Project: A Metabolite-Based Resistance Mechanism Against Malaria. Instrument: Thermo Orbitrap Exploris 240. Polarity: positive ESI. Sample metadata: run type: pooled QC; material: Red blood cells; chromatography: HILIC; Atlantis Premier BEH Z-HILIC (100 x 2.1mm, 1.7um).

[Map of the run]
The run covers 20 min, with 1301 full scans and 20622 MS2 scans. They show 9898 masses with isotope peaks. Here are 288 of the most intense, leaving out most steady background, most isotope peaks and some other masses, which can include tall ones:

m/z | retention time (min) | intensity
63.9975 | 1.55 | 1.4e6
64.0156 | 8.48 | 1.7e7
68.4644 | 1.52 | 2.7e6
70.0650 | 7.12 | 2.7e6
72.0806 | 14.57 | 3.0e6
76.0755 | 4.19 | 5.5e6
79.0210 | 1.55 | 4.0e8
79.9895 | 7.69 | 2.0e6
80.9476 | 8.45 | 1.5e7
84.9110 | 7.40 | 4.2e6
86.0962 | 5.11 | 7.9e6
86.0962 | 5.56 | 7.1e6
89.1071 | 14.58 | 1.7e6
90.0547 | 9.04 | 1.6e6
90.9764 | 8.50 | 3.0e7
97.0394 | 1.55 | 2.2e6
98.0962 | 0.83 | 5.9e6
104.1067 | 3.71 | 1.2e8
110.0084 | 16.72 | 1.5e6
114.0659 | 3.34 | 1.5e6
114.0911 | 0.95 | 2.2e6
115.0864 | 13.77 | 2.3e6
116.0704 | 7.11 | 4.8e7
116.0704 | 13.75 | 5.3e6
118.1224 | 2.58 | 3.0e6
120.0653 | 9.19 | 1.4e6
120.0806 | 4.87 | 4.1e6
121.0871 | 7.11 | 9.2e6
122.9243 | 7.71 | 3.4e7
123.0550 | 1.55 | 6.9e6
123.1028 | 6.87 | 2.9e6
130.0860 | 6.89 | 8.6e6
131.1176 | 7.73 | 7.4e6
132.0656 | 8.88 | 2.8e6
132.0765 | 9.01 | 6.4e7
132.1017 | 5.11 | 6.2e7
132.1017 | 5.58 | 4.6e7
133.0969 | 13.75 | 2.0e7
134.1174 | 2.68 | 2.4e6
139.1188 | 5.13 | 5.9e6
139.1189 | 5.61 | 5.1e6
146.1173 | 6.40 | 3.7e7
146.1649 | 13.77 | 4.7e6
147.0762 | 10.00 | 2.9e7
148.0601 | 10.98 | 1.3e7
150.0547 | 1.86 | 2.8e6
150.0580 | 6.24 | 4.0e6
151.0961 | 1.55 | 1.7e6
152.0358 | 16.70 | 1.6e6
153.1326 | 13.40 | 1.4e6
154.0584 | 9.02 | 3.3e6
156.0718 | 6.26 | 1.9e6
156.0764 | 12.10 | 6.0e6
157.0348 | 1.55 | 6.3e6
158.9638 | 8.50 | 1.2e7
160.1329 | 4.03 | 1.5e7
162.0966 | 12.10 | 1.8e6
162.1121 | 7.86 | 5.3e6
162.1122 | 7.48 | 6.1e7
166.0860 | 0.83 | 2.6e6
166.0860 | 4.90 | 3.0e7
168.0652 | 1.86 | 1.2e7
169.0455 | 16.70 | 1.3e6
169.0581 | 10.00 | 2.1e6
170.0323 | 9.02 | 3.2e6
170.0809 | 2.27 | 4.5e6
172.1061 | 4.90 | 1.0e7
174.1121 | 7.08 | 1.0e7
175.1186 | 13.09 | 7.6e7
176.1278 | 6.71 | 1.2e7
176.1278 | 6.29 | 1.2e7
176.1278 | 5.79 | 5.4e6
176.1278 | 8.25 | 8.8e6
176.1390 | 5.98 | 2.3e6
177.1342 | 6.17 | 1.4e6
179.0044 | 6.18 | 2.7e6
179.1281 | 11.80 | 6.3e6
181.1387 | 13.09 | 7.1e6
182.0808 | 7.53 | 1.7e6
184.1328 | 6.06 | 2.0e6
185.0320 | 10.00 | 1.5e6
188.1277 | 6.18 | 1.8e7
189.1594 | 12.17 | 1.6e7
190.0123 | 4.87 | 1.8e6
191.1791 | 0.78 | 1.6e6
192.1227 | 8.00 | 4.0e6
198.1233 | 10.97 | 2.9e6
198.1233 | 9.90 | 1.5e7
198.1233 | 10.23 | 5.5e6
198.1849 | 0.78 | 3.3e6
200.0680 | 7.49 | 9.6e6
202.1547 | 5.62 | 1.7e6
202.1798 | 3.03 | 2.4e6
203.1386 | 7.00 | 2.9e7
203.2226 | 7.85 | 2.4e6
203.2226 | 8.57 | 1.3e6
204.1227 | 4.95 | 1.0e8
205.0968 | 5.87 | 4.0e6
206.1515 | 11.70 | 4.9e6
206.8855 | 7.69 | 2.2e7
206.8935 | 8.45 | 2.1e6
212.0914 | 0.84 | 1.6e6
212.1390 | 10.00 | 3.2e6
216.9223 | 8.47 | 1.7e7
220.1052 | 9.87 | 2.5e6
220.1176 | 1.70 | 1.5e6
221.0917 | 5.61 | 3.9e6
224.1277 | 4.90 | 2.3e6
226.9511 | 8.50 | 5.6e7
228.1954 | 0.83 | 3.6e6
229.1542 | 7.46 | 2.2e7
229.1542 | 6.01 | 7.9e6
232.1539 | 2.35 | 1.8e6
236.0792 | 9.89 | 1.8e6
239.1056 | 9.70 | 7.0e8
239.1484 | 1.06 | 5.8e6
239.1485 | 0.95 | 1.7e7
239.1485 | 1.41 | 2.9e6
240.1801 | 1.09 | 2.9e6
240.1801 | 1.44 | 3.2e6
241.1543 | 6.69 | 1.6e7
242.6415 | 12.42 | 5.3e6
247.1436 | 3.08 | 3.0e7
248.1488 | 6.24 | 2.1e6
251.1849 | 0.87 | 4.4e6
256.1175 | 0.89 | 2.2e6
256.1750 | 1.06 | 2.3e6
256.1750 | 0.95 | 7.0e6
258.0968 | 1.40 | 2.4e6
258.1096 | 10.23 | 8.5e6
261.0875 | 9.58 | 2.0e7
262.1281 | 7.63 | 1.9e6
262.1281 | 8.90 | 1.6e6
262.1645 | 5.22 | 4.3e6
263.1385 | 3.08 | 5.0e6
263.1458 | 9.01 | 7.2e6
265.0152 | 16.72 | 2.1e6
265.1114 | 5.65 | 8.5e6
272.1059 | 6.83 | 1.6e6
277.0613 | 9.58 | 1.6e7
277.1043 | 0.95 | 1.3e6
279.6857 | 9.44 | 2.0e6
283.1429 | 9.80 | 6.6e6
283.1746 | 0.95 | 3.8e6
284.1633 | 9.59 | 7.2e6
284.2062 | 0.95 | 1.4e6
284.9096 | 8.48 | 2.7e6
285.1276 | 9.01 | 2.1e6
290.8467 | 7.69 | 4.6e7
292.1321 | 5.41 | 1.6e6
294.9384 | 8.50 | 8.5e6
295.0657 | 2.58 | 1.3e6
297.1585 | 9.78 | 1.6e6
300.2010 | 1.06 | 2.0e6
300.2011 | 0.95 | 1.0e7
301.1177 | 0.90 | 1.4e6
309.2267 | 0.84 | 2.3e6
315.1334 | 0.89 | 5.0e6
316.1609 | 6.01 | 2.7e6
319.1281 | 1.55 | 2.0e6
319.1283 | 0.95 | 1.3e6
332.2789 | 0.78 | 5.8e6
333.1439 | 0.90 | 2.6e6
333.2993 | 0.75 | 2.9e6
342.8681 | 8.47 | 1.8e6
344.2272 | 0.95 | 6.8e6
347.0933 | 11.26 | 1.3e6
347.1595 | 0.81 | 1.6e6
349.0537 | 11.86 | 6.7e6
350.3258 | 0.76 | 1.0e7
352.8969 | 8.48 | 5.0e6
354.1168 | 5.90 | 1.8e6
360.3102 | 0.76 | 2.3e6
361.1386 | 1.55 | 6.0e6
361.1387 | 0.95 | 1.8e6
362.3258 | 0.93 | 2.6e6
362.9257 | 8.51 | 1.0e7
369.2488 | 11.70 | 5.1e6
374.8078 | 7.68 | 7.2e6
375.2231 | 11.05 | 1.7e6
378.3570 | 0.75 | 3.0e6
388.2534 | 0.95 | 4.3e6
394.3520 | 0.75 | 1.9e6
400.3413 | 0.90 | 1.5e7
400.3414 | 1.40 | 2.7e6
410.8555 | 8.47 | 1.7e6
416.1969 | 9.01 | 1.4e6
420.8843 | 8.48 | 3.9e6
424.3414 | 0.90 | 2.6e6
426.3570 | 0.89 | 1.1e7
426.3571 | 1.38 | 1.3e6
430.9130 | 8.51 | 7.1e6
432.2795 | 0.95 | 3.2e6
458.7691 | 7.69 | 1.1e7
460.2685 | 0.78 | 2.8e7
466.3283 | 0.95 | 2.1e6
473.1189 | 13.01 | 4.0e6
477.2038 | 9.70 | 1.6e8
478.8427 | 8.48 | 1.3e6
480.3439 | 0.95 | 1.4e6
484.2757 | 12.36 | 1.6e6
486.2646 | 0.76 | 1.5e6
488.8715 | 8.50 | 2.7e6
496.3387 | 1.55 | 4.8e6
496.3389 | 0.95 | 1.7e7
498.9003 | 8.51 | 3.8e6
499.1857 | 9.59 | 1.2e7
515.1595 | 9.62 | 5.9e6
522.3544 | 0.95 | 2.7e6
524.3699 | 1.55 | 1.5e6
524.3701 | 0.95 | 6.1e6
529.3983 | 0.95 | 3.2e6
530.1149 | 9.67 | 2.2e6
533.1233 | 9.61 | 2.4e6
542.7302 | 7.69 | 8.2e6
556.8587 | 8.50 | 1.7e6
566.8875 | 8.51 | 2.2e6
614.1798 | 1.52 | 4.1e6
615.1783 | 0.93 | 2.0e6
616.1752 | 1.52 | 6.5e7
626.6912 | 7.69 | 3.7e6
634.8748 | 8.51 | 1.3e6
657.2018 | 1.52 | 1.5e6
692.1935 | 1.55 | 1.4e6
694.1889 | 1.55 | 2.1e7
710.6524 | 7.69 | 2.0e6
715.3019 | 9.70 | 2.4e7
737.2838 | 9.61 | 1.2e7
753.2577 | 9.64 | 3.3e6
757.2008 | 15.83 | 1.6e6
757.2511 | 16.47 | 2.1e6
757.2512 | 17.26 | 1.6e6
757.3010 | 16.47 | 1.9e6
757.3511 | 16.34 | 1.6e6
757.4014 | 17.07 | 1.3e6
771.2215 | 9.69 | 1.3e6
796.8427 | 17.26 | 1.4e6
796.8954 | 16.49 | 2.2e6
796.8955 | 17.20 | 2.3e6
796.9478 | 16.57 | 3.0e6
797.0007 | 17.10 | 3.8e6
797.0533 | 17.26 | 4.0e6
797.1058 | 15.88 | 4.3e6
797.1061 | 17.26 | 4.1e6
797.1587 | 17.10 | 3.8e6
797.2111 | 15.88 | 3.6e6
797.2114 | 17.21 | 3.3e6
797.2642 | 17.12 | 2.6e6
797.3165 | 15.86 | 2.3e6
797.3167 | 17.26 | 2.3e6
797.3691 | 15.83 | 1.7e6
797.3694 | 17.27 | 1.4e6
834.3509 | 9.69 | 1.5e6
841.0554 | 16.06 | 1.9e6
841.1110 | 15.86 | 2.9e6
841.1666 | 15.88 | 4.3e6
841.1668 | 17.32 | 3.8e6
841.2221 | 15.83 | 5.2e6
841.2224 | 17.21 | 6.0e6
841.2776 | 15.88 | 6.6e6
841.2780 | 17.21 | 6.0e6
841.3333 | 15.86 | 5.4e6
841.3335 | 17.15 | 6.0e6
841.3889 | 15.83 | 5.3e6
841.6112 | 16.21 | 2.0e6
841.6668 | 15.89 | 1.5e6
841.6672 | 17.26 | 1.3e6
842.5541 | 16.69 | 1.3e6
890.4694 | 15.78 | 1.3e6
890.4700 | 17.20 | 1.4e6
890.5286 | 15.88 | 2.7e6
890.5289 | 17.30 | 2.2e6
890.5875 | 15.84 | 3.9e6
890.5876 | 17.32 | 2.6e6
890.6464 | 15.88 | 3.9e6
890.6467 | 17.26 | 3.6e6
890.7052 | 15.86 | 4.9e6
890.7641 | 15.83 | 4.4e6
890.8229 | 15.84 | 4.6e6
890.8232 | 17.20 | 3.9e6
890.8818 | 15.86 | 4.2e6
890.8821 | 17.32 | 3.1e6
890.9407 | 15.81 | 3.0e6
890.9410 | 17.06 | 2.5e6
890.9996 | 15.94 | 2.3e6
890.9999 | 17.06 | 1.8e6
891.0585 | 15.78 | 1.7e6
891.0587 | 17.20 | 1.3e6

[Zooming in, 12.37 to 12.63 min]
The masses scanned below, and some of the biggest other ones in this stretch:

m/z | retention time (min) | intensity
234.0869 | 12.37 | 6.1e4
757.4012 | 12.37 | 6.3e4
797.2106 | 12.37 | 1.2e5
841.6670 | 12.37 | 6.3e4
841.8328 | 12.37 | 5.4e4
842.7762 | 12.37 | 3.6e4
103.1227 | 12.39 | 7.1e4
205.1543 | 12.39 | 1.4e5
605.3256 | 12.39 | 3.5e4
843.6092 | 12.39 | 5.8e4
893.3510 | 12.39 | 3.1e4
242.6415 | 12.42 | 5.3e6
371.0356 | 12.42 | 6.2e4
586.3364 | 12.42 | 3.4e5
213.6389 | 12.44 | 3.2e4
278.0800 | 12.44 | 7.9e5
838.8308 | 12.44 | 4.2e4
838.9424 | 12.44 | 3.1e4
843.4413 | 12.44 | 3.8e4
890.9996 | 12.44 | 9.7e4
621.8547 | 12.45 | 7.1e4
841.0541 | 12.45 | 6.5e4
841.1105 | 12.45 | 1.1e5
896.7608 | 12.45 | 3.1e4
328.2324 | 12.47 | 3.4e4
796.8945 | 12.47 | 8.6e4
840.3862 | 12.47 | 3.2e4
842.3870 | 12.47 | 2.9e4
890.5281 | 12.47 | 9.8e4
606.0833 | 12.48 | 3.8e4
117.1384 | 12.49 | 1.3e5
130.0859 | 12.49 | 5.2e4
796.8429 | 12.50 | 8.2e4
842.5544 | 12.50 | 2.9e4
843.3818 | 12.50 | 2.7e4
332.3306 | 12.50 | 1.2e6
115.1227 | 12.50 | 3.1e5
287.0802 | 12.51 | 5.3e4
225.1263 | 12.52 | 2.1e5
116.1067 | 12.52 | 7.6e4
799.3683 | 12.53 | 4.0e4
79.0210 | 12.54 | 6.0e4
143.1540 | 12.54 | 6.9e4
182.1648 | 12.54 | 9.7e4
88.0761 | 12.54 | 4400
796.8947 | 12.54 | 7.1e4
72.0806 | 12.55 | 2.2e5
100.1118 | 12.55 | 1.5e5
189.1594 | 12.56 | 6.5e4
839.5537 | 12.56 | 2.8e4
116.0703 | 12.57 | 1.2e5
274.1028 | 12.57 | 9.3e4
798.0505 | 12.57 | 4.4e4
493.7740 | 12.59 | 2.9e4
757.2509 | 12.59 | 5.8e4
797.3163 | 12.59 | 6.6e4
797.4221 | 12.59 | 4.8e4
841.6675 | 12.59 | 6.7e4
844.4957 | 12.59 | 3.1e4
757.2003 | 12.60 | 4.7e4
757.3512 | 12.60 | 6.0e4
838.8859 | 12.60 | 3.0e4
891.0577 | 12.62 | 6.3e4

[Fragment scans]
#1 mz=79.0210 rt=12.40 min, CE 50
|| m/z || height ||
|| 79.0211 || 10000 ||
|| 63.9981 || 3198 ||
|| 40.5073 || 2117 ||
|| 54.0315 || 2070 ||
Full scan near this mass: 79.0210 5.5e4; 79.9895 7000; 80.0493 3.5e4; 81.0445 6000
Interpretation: The ion is C2H7OS+. A better scan would help confirm this.

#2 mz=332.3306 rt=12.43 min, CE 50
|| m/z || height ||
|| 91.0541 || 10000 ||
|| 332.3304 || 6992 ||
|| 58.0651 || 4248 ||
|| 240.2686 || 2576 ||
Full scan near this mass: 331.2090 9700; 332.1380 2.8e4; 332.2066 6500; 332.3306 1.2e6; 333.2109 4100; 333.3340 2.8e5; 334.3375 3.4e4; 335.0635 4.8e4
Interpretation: The ion is C23H42N+.
Annotated peaks: 58.0651 C3H8N+; 91.0541 C7H7+; 240.2686 C16H34N+; 332.3304 C23H42N+ precursor

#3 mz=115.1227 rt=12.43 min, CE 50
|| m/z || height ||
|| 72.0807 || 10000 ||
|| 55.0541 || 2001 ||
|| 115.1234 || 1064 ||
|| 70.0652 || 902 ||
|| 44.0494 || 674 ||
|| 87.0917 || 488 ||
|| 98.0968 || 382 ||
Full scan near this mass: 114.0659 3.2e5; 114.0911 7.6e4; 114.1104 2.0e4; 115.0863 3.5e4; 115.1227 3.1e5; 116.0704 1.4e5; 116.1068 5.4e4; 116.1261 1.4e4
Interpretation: C6H15N2+; most likely C6H14N2 as [M+H]+. No structure assigned.
Annotated peaks: 44.0494 C2H6N+; 55.0541 C4H7+; 70.0652 C4H8N+; 72.0807 C4H10N+; 87.0917 C4H11N2+; 115.1234 C6H15N2+ precursor
Ranked candidates for C6H14N2 [M+H]+: 2,4,5-trimethylimidazolidine, CC1NC(C)C(C)N1, p=0.05; 2-methyl-1,3-diazepane, CC1NCCCCN1, p=0.04; N'-ethenylbutane-1,4-diamine, C=CNCCCCN, p=0.04; 2-(aziridin-1-yl)-2-methylpropan-1-amine, CC(C)(CN)N1CC1, p=0.03; none of these, p=0.84

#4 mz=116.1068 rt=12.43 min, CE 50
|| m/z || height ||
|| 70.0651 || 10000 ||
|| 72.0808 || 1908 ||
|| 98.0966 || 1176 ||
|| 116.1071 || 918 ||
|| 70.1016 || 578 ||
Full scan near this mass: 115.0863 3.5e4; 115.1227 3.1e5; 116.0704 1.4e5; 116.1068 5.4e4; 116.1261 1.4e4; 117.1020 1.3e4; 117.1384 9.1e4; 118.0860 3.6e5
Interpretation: The ion is C6H14NO+.
Annotated peaks: 70.0651 C4H8N+; 72.0808 C4H10N+; 98.0966 C6H12N+; 116.1071 C6H14NO+ precursor

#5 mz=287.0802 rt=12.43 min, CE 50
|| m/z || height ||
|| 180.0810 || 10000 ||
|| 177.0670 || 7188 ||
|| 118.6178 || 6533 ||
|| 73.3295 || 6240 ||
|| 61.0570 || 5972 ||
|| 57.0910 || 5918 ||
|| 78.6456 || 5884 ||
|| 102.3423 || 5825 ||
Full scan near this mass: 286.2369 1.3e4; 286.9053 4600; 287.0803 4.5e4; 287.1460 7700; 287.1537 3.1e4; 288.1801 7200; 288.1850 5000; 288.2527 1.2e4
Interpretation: Ion formula probably C9H21O6P2+. A better scan would help confirm this. Much of the strong signal is not assigned to this ion.

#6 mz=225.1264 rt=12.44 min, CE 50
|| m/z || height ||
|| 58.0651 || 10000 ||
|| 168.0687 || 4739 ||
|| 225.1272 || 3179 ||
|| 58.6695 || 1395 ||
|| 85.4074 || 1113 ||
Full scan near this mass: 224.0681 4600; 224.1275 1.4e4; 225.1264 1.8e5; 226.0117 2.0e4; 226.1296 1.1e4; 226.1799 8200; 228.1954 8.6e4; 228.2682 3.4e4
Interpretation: The ion is C8H21N2O3S+.
Annotated peaks: 58.0651 C3H8N+; 168.0687 C5H14NO3S+; 225.1272 C8H21N2O3S+ precursor

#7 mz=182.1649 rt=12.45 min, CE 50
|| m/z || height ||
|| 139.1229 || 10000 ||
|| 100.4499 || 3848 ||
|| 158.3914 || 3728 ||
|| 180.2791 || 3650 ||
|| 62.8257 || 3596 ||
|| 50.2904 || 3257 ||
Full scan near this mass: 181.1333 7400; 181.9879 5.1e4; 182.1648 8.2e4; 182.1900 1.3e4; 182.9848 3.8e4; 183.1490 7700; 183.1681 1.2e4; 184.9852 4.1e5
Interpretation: The ion is C10H20N3+. A better scan would help confirm this. Much of the strong signal is not assigned to this ion.

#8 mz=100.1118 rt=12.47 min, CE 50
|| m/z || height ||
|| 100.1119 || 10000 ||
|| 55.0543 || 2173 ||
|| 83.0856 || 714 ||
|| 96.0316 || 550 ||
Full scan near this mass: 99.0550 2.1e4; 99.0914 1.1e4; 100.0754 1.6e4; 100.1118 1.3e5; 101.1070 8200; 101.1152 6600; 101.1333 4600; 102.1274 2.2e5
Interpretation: The ion is C6H14N+.
Annotated peaks: 55.0543 C4H7+; 83.0856 C6H11+; 100.1119 C6H14N+ precursor

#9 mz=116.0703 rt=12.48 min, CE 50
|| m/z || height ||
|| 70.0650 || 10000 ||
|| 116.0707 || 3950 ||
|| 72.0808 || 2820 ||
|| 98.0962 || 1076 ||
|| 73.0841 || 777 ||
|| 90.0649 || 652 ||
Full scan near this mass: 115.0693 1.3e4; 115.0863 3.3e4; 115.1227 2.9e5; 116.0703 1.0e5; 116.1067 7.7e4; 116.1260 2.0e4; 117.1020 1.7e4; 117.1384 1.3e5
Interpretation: C5H9NO2, seen as [M+H]+; assigned to Proline, O=C(O)C1CCCN1.
Annotated peaks: 70.0650 C4H8N+ pyrrolinium (proline/pyrrolidine immonium); 72.0808 C4H10N+; 116.0707 C5H10NO2+ precursor
Ranked candidates for C5H9NO2 [M+H]+: Proline, O=C(O)C1CCCN1, p=0.95; none of these, p=0.05

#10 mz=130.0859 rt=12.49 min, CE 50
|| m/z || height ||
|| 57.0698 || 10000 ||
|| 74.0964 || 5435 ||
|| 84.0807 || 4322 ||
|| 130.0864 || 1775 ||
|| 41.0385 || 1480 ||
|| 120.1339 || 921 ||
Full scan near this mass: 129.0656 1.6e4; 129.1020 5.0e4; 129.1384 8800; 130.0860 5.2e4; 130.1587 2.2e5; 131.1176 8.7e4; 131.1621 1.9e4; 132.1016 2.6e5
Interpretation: C6H12NO2+; most likely C6H11NO2 as [M+H]+. No structure assigned.
Annotated peaks: 41.0385 C3H5+; 57.0698 C4H9+; 74.0964 C4H12N+; 84.0807 C5H10N+; 130.0864 C6H12NO2+ precursor
Ranked candidates for C6H11NO2 [M+H]+: Pipecolic acid, O=C(O)C1CCCCN1, p=0.21; 2-imino-4-methylpentanoic acid, CC(C)CC(=N)C(=O)O, p=0.03; none of these, p=0.76

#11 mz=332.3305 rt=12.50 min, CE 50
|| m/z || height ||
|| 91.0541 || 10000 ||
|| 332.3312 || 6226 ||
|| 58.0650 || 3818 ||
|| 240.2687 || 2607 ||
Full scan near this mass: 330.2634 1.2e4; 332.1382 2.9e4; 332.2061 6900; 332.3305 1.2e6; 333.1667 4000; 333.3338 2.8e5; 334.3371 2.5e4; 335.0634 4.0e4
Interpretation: The ion is C23H42N+. Likely class: Benzene and substituted derivatives.
Annotated peaks: 58.0650 C3H8N+; 91.0541 C7H7+; 240.2687 C16H34N+; 332.3312 C23H42N+ precursor

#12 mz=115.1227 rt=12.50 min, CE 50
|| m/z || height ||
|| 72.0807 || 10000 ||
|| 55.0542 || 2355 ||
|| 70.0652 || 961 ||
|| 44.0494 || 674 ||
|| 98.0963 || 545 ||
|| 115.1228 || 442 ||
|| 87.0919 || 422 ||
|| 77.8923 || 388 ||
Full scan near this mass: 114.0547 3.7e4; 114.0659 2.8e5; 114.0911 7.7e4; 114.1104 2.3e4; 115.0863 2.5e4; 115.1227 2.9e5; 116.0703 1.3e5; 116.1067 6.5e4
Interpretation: C6H15N2+; most likely C6H14N2 as [M+H]+. No structure assigned.
Annotated peaks: 44.0494 C2H6N+; 55.0542 C4H7+; 70.0652 C4H8N+; 72.0807 C4H10N+; 87.0919 C4H11N2+; 98.0963 C6H12N+; 115.1228 C6H15N2+ precursor
Ranked candidates for C6H14N2 [M+H]+: 2,4,5-trimethylimidazolidine, CC1NC(C)C(C)N1, p=0.05; 2-methyl-1,3-diazepane, CC1NCCCCN1, p=0.04; N'-ethenylbutane-1,4-diamine, C=CNCCCCN, p=0.04; 2-(aziridin-1-yl)-2-methylpropan-1-amine, CC(C)(CN)N1CC1, p=0.03; none of these, p=0.84

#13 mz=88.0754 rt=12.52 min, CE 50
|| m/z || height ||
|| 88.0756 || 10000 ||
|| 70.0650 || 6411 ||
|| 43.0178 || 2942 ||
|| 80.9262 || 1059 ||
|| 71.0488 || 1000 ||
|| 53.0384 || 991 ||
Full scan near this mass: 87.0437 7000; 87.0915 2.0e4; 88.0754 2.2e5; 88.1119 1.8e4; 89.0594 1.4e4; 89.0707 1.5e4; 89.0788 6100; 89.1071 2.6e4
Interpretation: The ion is C4H10NO+.
Annotated peaks: 43.0178 C2H3O+; 53.0384 C4H5+; 70.0650 C4H8N+; 71.0488 C4H7O+; 88.0756 C4H10NO+ precursor

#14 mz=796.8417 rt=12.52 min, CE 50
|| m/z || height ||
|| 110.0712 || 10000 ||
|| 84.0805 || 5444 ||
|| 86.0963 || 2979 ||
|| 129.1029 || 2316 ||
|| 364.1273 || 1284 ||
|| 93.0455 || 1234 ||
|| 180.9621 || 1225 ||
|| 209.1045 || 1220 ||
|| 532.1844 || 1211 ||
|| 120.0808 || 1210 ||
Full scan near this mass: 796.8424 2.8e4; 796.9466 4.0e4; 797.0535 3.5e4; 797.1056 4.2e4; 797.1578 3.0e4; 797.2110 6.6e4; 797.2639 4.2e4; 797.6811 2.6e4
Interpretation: Small ions: 120.0808 C8H10N+, 110.0712 C5H8N3+, 86.0963 C5H12N+, 84.0805 C5H10N+. Commonly read as 110.0712 (histidine immonium), 86.0963 (leucine or isoleucine immonium), 84.0805 (lysine or pipecolate immonium), though other structures fit. Formula: undetermined. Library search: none. The spectrum may be mixed.

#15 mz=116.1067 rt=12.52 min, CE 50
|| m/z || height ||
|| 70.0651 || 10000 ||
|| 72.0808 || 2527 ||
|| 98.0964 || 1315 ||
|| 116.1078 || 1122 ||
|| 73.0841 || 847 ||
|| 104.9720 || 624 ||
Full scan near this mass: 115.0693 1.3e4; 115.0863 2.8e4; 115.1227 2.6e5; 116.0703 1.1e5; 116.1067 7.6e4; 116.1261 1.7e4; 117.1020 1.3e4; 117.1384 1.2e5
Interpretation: The ion is C6H14NO+.
Annotated peaks: 70.0651 C4H8N+; 72.0808 C4H10N+; 98.0964 C6H12N+; 116.1078 C6H14NO+ precursor

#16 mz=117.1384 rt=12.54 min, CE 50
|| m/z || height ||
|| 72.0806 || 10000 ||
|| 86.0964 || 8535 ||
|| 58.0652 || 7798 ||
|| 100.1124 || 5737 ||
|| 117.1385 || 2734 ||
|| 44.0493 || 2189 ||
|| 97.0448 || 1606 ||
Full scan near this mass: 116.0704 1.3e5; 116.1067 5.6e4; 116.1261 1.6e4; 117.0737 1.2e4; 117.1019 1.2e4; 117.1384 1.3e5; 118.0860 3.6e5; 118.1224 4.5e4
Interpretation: C6H17N2+; most likely C6H16N2 as [M+H]+. No structure assigned.
Annotated peaks: 44.0493 C2H6N+; 58.0652 C3H8N+; 72.0806 C4H10N+; 86.0964 C5H12N+; 100.1124 C6H14N+; 117.1385 C6H17N2+ precursor

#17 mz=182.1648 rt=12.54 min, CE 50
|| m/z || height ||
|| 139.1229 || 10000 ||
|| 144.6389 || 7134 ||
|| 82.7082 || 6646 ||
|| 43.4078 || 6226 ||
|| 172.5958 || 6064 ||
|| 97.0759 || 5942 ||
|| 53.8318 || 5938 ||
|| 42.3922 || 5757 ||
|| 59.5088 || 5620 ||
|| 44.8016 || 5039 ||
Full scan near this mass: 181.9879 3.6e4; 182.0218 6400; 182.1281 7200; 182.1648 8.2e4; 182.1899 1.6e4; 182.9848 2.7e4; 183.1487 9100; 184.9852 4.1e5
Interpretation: The ion is C10H20N3+. Much of the strong signal is not assigned to this ion.

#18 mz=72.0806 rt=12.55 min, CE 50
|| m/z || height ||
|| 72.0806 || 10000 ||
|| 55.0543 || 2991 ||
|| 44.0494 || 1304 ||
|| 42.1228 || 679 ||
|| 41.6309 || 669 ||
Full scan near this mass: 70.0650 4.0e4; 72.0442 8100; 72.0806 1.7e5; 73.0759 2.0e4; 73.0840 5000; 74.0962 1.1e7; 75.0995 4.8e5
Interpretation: C4H10N+; most likely C4H9N as [M+H]+. No structure assigned.
Annotated peaks: 44.0494 C2H6N+; 55.0543 C4H7+; 72.0806 C4H10N+ precursor
Ranked candidates: Pyrrolidine, C1CCNC1 as [M+H]+, p=0.22; 1-aminobutan-2-ol, CCC(O)CN as [M+H-H2O]+, p=0.03; none of these, p=0.75

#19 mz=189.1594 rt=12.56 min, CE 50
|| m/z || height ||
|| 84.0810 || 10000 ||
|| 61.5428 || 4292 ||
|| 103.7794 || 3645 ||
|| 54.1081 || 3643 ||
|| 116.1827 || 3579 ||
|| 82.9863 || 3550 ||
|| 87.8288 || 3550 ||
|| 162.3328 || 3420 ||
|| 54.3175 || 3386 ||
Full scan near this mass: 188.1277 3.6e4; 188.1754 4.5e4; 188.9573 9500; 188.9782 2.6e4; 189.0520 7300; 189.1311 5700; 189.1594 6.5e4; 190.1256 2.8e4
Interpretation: The ion is C9H21N2O2+. A better scan would help confirm this. Much of the strong signal is not assigned to this ion.

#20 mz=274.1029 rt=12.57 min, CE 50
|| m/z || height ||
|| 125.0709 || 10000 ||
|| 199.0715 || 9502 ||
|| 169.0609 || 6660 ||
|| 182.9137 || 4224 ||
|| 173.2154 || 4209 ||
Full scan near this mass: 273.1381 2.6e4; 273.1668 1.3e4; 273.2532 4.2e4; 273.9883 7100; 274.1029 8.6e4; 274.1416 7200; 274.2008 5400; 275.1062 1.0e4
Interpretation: Ion formula probably C10H16N3O6+.
Annotated peaks: 125.0709 C6H9N2O+; 169.0609 C7H9N2O3+; 199.0715 C8H11N2O4+

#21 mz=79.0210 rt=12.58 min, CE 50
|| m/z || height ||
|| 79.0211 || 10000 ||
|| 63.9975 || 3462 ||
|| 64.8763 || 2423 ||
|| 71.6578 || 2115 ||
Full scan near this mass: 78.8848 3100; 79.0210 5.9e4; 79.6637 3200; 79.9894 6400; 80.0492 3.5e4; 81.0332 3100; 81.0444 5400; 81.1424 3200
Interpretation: The ion is C2H7OS+. A better scan would help confirm this.

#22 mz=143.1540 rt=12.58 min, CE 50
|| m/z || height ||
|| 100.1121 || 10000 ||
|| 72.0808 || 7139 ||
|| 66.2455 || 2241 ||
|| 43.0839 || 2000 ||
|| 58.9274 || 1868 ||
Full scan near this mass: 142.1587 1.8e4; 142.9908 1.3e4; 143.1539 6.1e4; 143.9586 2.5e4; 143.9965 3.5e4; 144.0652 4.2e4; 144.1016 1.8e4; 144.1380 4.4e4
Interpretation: The ion is C8H19N2+.
Annotated peaks: 72.0808 C4H10N+; 100.1121 C6H14N+

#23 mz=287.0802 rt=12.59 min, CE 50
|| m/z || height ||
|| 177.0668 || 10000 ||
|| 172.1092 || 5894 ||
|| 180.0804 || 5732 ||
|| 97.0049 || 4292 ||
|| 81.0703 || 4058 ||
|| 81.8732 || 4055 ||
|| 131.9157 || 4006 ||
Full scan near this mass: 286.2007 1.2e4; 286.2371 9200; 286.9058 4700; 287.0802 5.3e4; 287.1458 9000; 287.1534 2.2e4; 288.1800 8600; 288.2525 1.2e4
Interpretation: Ion formula probably C9H21O6P2+.
Annotated peaks: 81.0703 C6H9+; 97.0049 CH6O3P+; 177.0668 C7H14O3P+
Ranked candidates for C9H20O6P2 [M+H]+: CCC1(COP(C)(=O)OC)COP(C)(=O)OC1, p=0.30; none of these, p=0.70

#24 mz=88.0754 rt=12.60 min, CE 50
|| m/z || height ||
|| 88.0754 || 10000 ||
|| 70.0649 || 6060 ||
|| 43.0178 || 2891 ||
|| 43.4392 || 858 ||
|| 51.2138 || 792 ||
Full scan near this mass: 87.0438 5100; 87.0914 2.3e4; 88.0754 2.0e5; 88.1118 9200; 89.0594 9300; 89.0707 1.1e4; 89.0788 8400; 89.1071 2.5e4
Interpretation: C4H10NO+; most likely C4H9NO as [M+H]+. No structure assigned.
Annotated peaks: 43.0178 C2H3O+; 70.0649 C4H8N+; 88.0754 C4H10NO+ precursor
Ranked candidates for C4H9NO [M+H]+: Dimethylacetamide, CC(=O)N(C)C, p=0.12; 3-aminobutan-2-one, CC(=O)C(C)N, p=0.07; pyrrolidin-3-ol, OC1CCNC1, p=0.04; 2-(1-Aziridinyl)ethanol, OCCN1CC1, p=0.03; none of these, p=0.74

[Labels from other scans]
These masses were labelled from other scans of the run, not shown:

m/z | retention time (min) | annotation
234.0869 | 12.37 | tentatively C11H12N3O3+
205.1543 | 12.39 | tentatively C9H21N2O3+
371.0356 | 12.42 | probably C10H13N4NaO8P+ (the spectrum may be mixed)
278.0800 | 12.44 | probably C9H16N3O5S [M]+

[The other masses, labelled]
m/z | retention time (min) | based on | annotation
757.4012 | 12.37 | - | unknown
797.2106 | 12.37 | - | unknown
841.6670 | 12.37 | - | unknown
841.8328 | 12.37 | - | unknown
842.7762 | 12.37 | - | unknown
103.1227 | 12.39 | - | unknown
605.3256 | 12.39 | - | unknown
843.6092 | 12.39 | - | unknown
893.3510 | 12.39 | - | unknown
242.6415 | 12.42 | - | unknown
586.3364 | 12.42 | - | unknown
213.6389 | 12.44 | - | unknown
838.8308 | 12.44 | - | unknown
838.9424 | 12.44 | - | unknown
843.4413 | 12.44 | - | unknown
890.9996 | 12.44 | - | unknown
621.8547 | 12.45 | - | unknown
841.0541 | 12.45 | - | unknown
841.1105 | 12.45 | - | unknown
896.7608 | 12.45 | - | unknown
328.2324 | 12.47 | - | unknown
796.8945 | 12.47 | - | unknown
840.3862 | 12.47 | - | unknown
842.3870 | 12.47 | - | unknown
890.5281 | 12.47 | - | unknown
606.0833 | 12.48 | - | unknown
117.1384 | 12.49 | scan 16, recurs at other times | probably C6H16N2 [M+H]+ (perhaps background, or a peak's tail)
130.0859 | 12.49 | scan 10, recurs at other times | probably C6H11NO2 [M+H]+ (perhaps background, or a peak's tail)
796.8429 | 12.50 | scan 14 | unknown
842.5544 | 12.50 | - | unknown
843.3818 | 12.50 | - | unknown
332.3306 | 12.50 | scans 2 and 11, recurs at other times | C23H42N+ (perhaps background, or a peak's tail)
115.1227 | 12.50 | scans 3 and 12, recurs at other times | probably C6H14N2 [M+H]+ (perhaps background, or a peak's tail)
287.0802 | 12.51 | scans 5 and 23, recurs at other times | tentatively C9H21O6P2+ (the spectrum may be mixed) (perhaps background, or a peak's tail)
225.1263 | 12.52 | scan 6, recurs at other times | C8H21N2O3S+ (perhaps background, or a peak's tail)
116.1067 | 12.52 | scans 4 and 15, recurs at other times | C6H14NO+ (perhaps background, or a peak's tail)
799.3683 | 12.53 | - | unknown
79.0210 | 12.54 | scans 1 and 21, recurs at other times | probably C2H7OS+ (perhaps background, or a peak's tail)
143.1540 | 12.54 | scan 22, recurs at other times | C8H19N2+ (perhaps background, or a peak's tail)
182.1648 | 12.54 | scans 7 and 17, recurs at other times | probably C10H20N3+ (the spectrum may be mixed) (perhaps background, or a peak's tail)
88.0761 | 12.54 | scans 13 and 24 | probably C4H9NO [M+H]+
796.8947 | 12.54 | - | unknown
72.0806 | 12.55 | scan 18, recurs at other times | probably C4H9N [M+H]+ (perhaps background, or a peak's tail)
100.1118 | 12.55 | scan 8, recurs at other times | C6H14N+ (perhaps background, or a peak's tail)
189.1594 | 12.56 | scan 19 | probably C9H21N2O2+ (the spectrum may be mixed)
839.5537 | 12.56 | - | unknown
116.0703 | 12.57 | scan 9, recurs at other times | Proline, C5H9NO2 [M+H]+ (perhaps background, or a peak's tail)
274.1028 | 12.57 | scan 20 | tentatively C10H16N3O6+
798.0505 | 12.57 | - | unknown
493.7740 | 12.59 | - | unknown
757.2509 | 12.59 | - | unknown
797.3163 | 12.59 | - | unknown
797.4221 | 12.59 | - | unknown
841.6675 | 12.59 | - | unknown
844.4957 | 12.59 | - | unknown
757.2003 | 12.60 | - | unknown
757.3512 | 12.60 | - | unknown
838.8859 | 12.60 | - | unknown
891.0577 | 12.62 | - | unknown